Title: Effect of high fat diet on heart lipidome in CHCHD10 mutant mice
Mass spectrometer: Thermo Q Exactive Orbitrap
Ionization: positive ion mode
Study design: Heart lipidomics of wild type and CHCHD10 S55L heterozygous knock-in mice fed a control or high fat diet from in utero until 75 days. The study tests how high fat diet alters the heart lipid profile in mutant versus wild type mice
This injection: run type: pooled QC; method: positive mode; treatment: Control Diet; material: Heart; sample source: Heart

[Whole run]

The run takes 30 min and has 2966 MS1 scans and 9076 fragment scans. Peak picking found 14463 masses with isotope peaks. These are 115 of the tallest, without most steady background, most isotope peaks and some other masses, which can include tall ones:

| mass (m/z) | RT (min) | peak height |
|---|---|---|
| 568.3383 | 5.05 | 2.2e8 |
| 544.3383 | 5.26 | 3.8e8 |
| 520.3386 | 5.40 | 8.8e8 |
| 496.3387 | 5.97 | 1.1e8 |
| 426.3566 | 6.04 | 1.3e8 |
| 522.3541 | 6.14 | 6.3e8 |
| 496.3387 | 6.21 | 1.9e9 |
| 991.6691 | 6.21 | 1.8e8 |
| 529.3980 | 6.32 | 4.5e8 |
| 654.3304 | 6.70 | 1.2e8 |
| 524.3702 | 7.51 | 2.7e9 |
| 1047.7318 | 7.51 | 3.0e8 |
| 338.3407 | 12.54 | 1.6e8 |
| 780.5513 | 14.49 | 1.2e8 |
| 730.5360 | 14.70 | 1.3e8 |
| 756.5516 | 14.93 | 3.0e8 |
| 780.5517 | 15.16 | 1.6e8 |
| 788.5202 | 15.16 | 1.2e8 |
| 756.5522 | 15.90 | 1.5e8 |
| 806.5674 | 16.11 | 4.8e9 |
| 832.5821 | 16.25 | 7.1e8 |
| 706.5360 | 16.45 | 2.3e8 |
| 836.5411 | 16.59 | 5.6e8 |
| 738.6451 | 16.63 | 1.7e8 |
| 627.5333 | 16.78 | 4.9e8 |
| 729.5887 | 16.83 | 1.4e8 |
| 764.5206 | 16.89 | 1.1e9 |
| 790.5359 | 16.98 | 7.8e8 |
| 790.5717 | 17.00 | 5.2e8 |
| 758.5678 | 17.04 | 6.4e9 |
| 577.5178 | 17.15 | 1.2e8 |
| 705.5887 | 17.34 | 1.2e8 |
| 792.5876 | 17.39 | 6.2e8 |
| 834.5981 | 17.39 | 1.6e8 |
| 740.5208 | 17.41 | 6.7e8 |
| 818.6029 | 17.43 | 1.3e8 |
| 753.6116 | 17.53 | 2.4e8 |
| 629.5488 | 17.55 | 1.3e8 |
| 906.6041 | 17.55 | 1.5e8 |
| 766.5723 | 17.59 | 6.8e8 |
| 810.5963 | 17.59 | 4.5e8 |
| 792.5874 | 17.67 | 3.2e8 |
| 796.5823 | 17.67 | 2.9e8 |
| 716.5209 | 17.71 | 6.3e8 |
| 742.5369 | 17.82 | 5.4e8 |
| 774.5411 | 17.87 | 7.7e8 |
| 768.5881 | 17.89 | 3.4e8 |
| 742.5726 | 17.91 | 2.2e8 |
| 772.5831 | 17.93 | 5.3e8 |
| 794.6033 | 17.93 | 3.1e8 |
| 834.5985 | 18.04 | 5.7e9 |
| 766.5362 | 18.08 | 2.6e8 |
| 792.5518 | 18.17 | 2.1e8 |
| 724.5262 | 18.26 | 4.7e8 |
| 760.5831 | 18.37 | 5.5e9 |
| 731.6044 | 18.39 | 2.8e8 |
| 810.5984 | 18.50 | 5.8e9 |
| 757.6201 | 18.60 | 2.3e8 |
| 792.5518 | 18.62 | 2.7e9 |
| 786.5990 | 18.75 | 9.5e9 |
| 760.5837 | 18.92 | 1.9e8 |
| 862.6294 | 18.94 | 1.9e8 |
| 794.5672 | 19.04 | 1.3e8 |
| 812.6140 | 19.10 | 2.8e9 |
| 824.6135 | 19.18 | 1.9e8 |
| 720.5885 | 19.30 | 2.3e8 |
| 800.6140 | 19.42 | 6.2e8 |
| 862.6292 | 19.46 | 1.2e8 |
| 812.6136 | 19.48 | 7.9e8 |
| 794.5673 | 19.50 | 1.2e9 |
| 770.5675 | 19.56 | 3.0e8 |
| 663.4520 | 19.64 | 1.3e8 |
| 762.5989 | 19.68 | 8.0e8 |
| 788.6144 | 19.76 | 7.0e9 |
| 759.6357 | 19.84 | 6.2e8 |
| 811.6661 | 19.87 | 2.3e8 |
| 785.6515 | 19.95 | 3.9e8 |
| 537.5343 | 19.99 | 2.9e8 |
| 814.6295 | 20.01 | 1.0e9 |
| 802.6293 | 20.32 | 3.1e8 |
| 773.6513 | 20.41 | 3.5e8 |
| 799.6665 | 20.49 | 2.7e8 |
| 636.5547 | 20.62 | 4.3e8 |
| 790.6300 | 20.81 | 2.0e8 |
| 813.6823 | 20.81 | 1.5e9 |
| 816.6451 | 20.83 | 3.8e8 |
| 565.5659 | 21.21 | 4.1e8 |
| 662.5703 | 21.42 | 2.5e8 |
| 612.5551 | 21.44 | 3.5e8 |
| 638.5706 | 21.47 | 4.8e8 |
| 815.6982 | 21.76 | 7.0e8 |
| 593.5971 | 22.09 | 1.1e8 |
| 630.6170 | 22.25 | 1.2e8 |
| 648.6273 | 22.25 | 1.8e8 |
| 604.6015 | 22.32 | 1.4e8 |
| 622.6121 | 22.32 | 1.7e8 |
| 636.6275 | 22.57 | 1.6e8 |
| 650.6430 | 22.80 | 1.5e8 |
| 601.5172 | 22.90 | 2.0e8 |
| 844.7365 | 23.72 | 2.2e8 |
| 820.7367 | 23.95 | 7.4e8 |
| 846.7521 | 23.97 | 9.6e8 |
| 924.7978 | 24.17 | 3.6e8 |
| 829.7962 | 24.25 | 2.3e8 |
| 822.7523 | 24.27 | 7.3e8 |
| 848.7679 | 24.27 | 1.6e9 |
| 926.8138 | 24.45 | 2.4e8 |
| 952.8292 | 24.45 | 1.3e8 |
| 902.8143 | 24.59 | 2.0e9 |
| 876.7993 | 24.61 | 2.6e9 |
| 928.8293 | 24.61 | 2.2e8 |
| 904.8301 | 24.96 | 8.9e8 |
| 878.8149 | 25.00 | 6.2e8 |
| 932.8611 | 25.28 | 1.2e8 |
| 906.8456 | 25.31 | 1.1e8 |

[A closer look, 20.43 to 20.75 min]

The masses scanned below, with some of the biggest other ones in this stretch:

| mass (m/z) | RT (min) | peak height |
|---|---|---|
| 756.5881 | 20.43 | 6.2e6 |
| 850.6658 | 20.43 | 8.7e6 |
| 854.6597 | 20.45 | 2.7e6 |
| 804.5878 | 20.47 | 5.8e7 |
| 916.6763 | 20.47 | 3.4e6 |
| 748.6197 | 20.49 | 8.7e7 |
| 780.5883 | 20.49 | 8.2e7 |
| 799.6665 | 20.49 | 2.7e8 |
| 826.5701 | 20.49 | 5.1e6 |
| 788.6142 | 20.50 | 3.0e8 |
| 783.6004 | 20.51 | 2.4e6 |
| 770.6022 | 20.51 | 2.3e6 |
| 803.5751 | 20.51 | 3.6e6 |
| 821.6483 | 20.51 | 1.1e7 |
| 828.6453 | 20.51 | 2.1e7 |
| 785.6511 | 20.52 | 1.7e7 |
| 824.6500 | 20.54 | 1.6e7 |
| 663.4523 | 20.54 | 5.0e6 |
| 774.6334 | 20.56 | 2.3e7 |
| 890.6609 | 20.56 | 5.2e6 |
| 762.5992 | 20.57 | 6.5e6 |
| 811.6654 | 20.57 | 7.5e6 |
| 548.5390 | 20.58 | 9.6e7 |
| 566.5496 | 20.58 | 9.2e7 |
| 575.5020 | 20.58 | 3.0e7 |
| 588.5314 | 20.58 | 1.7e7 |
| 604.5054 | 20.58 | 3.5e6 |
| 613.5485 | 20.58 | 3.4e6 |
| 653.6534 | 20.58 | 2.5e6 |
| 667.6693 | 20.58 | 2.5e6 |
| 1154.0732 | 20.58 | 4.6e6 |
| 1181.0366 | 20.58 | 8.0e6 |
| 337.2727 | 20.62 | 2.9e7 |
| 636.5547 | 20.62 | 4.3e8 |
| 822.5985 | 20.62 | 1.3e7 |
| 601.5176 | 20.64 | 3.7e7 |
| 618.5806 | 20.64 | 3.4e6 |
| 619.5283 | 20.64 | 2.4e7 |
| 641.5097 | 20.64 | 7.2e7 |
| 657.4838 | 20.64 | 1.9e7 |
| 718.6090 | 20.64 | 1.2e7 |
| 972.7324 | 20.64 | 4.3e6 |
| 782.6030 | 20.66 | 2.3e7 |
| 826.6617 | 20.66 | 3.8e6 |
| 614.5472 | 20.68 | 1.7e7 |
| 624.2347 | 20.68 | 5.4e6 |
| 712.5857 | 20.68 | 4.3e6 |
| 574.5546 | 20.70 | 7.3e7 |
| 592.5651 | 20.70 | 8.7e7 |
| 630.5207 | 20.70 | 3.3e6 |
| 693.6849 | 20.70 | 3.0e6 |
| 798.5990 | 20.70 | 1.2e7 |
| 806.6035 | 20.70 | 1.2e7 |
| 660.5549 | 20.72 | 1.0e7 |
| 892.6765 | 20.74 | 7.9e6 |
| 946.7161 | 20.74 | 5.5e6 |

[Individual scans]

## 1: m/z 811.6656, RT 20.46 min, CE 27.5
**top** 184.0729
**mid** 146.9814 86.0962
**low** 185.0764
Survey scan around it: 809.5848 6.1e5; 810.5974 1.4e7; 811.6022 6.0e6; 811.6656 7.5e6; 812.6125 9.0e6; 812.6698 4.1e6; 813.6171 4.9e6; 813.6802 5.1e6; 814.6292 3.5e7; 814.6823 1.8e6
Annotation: [M+H]+ of SM 42:3;O2, C47H91N2O6P.
Peak formulas, by exact mass:
- 86.0962 = C5H12N+

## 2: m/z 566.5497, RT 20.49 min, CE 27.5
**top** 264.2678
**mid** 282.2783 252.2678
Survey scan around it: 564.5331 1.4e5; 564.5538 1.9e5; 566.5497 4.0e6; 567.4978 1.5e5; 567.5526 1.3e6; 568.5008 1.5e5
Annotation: Lipid: Cer 18:1;O2/18:0 (C36H71NO3, [M+H]+). Double-bond positions are not determined.
Peak formulas, by exact mass:
- 252.2678 = C17H34N+
- 264.2678 = C18H34N+
- 282.2783 = C18H36NO+

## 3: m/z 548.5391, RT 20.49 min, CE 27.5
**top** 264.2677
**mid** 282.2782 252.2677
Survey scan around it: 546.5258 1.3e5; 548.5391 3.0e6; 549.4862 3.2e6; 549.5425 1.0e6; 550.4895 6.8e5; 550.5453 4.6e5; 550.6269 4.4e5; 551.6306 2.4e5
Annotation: [M+H-H2O]+ of Cer 18:1;O2/18:0, C36H71NO3 (rule-based lipid annotation).
Peak formulas, by exact mass:
- 252.2677 = C17H34N+
- 264.2677 = C18H34N+
- 282.2782 = C18H36NO+

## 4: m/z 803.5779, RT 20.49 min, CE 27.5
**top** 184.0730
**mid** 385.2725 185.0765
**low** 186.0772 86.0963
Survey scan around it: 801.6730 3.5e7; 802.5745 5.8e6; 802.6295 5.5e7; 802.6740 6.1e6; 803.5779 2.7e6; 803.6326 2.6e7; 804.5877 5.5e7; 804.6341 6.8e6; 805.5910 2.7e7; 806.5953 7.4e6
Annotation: Ion formula probably C47H81NO7P+. The spectrum may be mixed.

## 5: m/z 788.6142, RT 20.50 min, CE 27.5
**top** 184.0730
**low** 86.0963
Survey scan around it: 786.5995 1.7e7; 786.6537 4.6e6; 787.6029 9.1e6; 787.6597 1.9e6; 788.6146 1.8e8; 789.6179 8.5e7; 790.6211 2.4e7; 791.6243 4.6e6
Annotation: Ion C44H87NO8P+, likely [M+H]+ of C44H86NO8P; structure open. Class: Glycerophospholipids.

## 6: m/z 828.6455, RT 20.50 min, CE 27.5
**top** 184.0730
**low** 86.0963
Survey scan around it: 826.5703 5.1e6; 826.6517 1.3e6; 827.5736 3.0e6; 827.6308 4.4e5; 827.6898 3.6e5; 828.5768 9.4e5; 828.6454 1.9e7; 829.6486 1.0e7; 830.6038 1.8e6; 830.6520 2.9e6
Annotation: Ion formula probably C47H91NO8P+.

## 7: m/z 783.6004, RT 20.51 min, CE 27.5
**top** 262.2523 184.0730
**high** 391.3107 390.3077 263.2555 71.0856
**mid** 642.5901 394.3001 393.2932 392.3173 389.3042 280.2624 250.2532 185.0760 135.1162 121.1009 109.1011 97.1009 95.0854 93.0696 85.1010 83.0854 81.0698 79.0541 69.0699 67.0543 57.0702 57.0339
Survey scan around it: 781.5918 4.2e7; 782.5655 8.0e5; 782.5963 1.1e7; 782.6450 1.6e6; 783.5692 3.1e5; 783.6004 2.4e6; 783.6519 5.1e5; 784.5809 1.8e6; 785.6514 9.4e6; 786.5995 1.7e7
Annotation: Low-mass fragments fit 135.1162 C10H15+, 121.1009 C9H13+, 109.1011 C8H13+, 97.1009 C7H13+, 95.0854 C7H11+, 93.0696 C7H9+, 85.1010 C6H13+, 83.0854 C6H11+, 81.0698 C6H9+, 79.0541 C6H7+, 71.0856 C5H11+, 69.0699 C5H9+, 67.0543 C5H7+, 57.0702 C4H9+, 57.0339 C3H5O+.

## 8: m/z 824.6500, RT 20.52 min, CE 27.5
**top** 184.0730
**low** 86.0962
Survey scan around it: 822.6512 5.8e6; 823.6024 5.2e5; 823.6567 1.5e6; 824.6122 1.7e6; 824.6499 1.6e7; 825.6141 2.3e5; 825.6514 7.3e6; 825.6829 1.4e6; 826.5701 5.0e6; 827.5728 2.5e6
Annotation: [M+H]+ of PC O-40:4, C48H90NO7P.

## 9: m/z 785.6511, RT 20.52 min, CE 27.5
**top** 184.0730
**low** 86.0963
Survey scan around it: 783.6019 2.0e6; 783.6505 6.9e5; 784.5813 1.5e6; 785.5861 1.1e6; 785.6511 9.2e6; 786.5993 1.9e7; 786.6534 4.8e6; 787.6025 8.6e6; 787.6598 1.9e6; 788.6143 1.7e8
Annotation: [M+H]+ of SM 40:2;O2, C45H89N2O6P.

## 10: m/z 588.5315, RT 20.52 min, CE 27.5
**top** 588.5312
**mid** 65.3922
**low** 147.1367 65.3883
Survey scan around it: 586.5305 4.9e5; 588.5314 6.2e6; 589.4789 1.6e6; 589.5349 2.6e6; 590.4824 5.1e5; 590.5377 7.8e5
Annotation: Appears at about the same time as scan 2, and the two masses fit one molecule, C36H71NO3, as [M+H]+ there and [M+Na]+ here. The ion is then C36H71NNaO3+.

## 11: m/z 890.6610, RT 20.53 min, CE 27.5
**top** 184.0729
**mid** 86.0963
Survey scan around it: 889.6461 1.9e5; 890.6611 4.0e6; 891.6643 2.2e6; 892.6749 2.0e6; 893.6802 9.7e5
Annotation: [M+H]+ of PC 44:6, C52H92NO8P.
Peak formulas, by exact mass:
- 86.0963 = C5H12N+

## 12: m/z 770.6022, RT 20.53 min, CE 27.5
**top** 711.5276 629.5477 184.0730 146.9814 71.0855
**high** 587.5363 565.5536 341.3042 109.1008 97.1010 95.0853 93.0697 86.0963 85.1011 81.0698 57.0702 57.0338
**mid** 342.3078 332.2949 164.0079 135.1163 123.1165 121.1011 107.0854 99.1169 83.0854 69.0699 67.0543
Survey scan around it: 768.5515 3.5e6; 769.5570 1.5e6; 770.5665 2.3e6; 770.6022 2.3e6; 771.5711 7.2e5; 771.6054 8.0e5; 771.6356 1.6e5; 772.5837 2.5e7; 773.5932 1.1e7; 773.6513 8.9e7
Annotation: Probably PC O-34:0, C42H86NO7P, as [M+Na]+. This ion alone may not settle the call.
Peak formulas, by exact mass:
- 57.0338 = C3H5O+
- 57.0702 = C4H9+
- 67.0543 = C5H7+
- 69.0699 = C5H9+
- 71.0855 = C5H11+
- 81.0698 = C6H9+
- 83.0854 = C6H11+
- 85.1011 = C6H13+
- 86.0963 = C5H12N+
- 93.0697 = C7H9+
- 95.0853 = C7H11+
- 97.1010 = C7H13+
- 99.1169 = C7H15+
- 107.0854 = C8H11+
- 109.1008 = C8H13+
- 121.1011 = C9H13+
- 123.1165 = C9H15+
- 135.1163 = C10H15+
- 146.9814 = C2H5NaO4P+
- 164.0079 = C2H8NNaO4P+
- 332.2949 = C22H38NO+
- 341.3042 = C21H41O3+
- 565.5536 = C37H73O3+
- 587.5363 = C37H72NaO3+
- 711.5276 = C39H77NaO7P+ (loss of C3H9N)

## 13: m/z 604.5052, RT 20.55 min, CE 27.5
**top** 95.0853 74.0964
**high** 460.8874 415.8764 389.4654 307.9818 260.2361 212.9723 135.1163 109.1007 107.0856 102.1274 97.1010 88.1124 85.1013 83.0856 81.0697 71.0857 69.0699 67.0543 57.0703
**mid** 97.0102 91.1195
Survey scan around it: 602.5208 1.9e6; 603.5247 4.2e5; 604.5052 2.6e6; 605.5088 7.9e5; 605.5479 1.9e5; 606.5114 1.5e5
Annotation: Comes out with scan 2, and together they fit one molecule, C36H71NO3, as [M+H]+ there and [M+K]+ here. A weak lead: Cer 36:1;O2, C36H71NO3, [M+K]+. This ion alone may not settle the call.
Peak formulas, by exact mass:
- 57.0703 = C4H9+
- 67.0543 = C5H7+
- 69.0699 = C5H9+
- 71.0857 = C5H11+
- 74.0964 = C4H12N+
- 81.0697 = C6H9+
- 83.0856 = C6H11+
- 85.1013 = C6H13+
- 88.1124 = C5H14N+
- 95.0853 = C7H11+
- 97.1010 = C7H13+
- 102.1274 = C6H16N+
- 107.0856 = C8H11+
- 109.1007 = C8H13+
- 135.1163 = C10H15+
- 260.2361 = C18H30N+

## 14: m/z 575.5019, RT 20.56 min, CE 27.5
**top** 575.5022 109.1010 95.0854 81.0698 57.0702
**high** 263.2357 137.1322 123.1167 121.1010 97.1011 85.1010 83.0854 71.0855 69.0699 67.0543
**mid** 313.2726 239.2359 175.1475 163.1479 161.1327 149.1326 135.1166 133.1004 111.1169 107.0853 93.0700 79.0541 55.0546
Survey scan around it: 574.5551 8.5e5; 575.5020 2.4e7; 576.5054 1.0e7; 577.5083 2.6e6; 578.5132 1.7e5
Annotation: The ion is C37H67O4+.
Peak formulas, by exact mass:
- 55.0546 = C4H7+
- 57.0702 = C4H9+
- 67.0543 = C5H7+
- 69.0699 = C5H9+
- 71.0855 = C5H11+
- 79.0541 = C6H7+
- 81.0698 = C6H9+
- 83.0854 = C6H11+
- 85.1010 = C6H13+
- 93.0700 = C7H9+
- 95.0854 = C7H11+
- 97.1011 = C7H13+
- 107.0853 = C8H11+
- 109.1010 = C8H13+
- 111.1169 = C8H15+
- 121.1010 = C9H13+
- 123.1167 = C9H15+
- 133.1004 = C10H13+
- 135.1166 = C10H15+
- 137.1322 = C10H17+
- 149.1326 = C11H17+
- 161.1327 = C12H17+
- 163.1479 = C12H19+
- 175.1475 = C13H19+
- 239.2359 = C16H31O+
- 263.2357 = C18H31O+
- 313.2726 = C19H37O3+
- 575.5022 = C37H67O4+ precursor

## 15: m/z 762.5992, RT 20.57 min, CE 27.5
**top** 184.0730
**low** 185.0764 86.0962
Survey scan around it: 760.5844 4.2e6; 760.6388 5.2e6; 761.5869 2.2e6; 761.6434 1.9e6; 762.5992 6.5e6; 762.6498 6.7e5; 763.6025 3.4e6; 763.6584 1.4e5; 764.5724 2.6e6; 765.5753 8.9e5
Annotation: Ion C42H85NO8P+, likely [M+H]+ of C42H84NO8P; structure open.

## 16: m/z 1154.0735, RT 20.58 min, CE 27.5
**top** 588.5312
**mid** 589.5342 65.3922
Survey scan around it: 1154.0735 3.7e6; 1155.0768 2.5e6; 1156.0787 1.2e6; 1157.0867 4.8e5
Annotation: Elutes with scan 2, and the two masses fit one molecule, C36H71NO3, as [M+H]+ there and [2M+Na]+ here. The ion is then C72H142N2NaO6+.

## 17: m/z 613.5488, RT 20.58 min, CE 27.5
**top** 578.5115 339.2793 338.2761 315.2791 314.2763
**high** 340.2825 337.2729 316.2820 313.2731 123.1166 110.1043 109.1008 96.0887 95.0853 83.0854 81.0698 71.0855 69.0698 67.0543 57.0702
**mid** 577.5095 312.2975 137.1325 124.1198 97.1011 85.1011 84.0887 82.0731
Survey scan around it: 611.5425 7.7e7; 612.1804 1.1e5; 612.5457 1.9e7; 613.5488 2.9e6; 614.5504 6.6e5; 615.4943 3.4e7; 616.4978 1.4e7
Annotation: Neutral losses: H2O + NH3 to 578.5115. Low-mass fragments fit 137.1325 C10H17+, 123.1166 C9H15+, 109.1008 C8H13+, 97.1011 C7H13+, 95.0853 C7H11+, 85.1011 C6H13+, 83.0854 C6H11+, 81.0698 C6H9+, 71.0855 C5H11+, 69.0698 C5H9+, 67.0543 C5H7+, 57.0702 C4H9+.

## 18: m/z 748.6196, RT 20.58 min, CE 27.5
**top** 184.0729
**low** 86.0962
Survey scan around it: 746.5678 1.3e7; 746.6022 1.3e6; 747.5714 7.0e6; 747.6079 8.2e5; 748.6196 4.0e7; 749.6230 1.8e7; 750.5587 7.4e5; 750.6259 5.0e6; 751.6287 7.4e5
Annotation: Appears at about the same time as scan 12, and the two masses fit one molecule, C42H86NO7P, as [M+Na]+ there and [M+H]+ here. [M+H]+ of PC O-34:0, C42H86NO7P.

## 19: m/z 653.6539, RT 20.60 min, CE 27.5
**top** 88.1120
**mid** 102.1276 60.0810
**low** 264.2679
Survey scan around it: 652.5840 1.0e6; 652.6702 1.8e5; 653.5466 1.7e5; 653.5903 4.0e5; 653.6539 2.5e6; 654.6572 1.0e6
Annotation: Ion C41H85N2O3+; neutral C41H84N2O3, RDBE 1; structure open.
Peak formulas, by exact mass:
- 60.0810 = C3H10N+
- 88.1120 = C5H14N+
- 102.1276 = C6H16N+

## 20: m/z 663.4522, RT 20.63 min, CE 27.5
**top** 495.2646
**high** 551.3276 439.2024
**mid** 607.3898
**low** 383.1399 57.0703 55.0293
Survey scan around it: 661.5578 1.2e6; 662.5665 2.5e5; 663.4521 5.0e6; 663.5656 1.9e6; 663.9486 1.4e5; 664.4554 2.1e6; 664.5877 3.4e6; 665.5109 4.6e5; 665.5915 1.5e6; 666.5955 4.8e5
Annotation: Putatively Tris(2,4-di-tert-butylphenyl)phosphate (C42H63O4P, [M+H]+): CC(C)(C)c1ccc(OP(=O)(Oc2ccc(C(C)(C)C)cc2C(C)(C)C)Oc2ccc(C(C)(C)C)cc2C(C)(C)C)c(C(C)(C)C)c1.
Peak formulas, by exact mass:
- 383.1399 = C22H24O4P+
- 439.2024 = C26H32O4P+
- 495.2646 = C30H40O4P+
- 551.3276 = C34H48O4P+
- 607.3898 = C38H56O4P+ (loss of C4H8)

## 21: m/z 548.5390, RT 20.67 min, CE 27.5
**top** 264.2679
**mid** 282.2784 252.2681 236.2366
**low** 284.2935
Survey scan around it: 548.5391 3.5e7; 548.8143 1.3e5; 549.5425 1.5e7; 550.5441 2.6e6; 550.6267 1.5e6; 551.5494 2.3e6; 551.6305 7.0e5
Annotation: ceramide; Cer 18:1;O2/18:0; C36H71NO3; [M+H-H2O]+. Double-bond positions are not determined.
Peak formulas, by exact mass:
- 236.2366 = C16H30N+
- 252.2681 = C17H34N+
- 264.2679 = C18H34N+
- 282.2784 = C18H36NO+

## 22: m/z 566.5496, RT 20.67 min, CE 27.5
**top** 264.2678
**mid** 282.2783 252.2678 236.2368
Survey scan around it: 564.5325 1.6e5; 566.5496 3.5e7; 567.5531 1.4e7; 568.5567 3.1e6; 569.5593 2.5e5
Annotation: [M+H]+ of Cer 18:1;O2/18:0, C36H71NO3 (rule-based lipid annotation).
Peak formulas, by exact mass:
- 236.2368 = C16H30N+
- 252.2678 = C17H34N+
- 264.2678 = C18H34N+
- 282.2783 = C18H36NO+

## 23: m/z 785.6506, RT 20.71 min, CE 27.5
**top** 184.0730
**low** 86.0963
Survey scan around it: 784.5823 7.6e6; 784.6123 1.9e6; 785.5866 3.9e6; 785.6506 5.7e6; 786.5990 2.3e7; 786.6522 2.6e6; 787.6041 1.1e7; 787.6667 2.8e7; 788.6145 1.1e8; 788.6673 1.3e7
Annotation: [M+H]+ of SM 40:2;O2, C45H89N2O6P.

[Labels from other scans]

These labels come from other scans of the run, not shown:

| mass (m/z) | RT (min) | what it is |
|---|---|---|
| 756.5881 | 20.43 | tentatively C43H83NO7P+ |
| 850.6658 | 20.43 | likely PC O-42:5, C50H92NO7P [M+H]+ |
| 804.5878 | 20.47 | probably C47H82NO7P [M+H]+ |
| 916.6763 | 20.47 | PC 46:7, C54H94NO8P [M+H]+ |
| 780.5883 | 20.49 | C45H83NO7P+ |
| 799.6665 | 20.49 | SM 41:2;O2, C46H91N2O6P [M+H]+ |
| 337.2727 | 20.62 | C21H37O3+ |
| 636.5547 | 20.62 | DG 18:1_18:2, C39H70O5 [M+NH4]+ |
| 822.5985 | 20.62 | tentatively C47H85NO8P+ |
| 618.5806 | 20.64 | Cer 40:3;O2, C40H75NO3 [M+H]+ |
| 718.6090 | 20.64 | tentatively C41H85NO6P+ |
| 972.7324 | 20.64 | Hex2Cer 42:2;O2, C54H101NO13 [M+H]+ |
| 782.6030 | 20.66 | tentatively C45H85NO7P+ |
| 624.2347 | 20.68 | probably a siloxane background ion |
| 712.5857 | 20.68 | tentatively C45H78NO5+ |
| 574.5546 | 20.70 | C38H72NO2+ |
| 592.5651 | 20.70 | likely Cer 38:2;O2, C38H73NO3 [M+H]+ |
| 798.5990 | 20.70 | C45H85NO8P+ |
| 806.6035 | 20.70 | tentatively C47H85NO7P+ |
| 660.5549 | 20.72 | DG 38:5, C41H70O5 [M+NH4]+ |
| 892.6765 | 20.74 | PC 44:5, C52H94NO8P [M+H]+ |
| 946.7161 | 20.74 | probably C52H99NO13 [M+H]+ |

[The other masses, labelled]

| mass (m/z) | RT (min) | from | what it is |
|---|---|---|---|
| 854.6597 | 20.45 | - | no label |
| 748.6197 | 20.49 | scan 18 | PC O-34:0, C42H86NO7P [M+H]+ |
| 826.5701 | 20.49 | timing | probably [M+Na]+ of the molecule that gives 804.5878 (C47H82NO7P) |
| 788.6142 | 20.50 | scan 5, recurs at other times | probably C44H86NO8P [M+H]+ (perhaps background, or a peak's tail) |
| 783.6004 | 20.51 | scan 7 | no label |
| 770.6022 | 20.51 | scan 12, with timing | probably [M+Na]+ of the molecule that gives 748.6197 (PC O-34:0) |
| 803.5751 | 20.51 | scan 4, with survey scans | probably an isotope peak of 802.5721 |
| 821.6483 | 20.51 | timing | probably [M+Na]+ of the molecule that gives 799.6665 (SM 41:2;O2) |
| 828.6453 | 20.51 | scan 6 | tentatively C47H91NO8P+ |
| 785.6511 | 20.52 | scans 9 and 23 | SM 40:2;O2, C45H89N2O6P [M+H]+ |
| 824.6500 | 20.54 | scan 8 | PC O-40:4, C48H90NO7P [M+H]+ |
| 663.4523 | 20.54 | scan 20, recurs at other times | putatively Tris(2,4-di-tert-butylphenyl)phosphate, C42H63O4P [M+H]+, usually a lab contaminant (perhaps background, or a peak's tail) |
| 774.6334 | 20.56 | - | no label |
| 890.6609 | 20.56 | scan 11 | PC 44:6, C52H92NO8P [M+H]+ |
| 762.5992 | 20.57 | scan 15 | probably C42H84NO8P [M+H]+ |
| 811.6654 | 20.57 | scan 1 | SM 42:3;O2, C47H91N2O6P [M+H]+ |
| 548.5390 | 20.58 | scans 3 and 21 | Cer 18:1;O2/18:0, C36H71NO3 [M+H-H2O]+ |
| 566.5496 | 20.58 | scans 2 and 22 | Cer 18:1;O2/18:0, C36H71NO3 [M+H]+ |
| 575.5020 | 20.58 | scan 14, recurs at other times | C37H67O4+ (perhaps background, or a peak's tail) |
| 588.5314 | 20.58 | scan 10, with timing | probably [M+Na]+ of the molecule that gives 566.5496 (Cer 18:1;O2/18:0) |
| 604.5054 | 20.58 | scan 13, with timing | probably [M+K]+ of the molecule that gives 566.5496 (Cer 18:1;O2/18:0) |
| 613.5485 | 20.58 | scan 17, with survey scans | probably an isotope peak of 610.5393 |
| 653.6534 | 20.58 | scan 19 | C41H85N2O3+ |
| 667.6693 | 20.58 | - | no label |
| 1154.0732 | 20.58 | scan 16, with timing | probably [2M+Na]+ of the molecule that gives 566.5496 (Cer 18:1;O2/18:0) |
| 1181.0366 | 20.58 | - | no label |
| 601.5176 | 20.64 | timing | probably [M+H-H2O]+ of the molecule that gives 636.5547 (DG 18:1_18:2) |
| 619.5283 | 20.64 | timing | probably [M+H]+ of the molecule that gives 636.5547 (DG 18:1_18:2) |
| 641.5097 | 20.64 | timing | probably [M+Na]+ of the molecule that gives 636.5547 (DG 18:1_18:2) |
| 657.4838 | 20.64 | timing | probably [M+K]+ of the molecule that gives 636.5547 (DG 18:1_18:2) |
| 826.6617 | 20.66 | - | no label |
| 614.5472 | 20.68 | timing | probably [M+Na]+ of the molecule that gives 592.5651 (likely Cer 38:2;O2) |
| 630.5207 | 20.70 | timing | probably [M+K]+ of the molecule that gives 592.5651 (likely Cer 38:2;O2) |
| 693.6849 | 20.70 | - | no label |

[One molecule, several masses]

- At 20.47 min, 2 masses probably come from one molecule, C47H82NO7P: 804.5878 [M+H]+ and 826.5701 [M+Na]+.
- At 20.49 min, 2 masses probably come from one molecule, PC O-34:0 (C42H86NO7P): 748.6197 [M+H]+ and 770.6022 [M+Na]+.
- At 20.49 min, 2 masses probably come from one molecule, SM 41:2;O2 (C46H91N2O6P): 799.6665 [M+H]+ and 821.6483 [M+Na]+.
- At 20.58 min, 4 masses probably come from one molecule, Cer 18:1;O2/18:0 (C36H71NO3): 566.5496 [M+H]+, 588.5314 [M+Na]+, 604.5054 [M+K]+ and 1154.0732 [2M+Na]+.
- At 20.62 min, 5 masses probably come from one molecule, DG 18:1_18:2 (C39H70O5): 636.5547 [M+NH4]+, 619.5283 [M+H]+, 641.5097 [M+Na]+, 657.4838 [M+K]+ and 601.5176 [M+H-H2O]+.
- At 20.70 min, 3 masses probably come from one molecule, likely Cer 38:2;O2 (C38H73NO3): 592.5651 [M+H]+, 614.5472 [M+Na]+ and 630.5207 [M+K]+.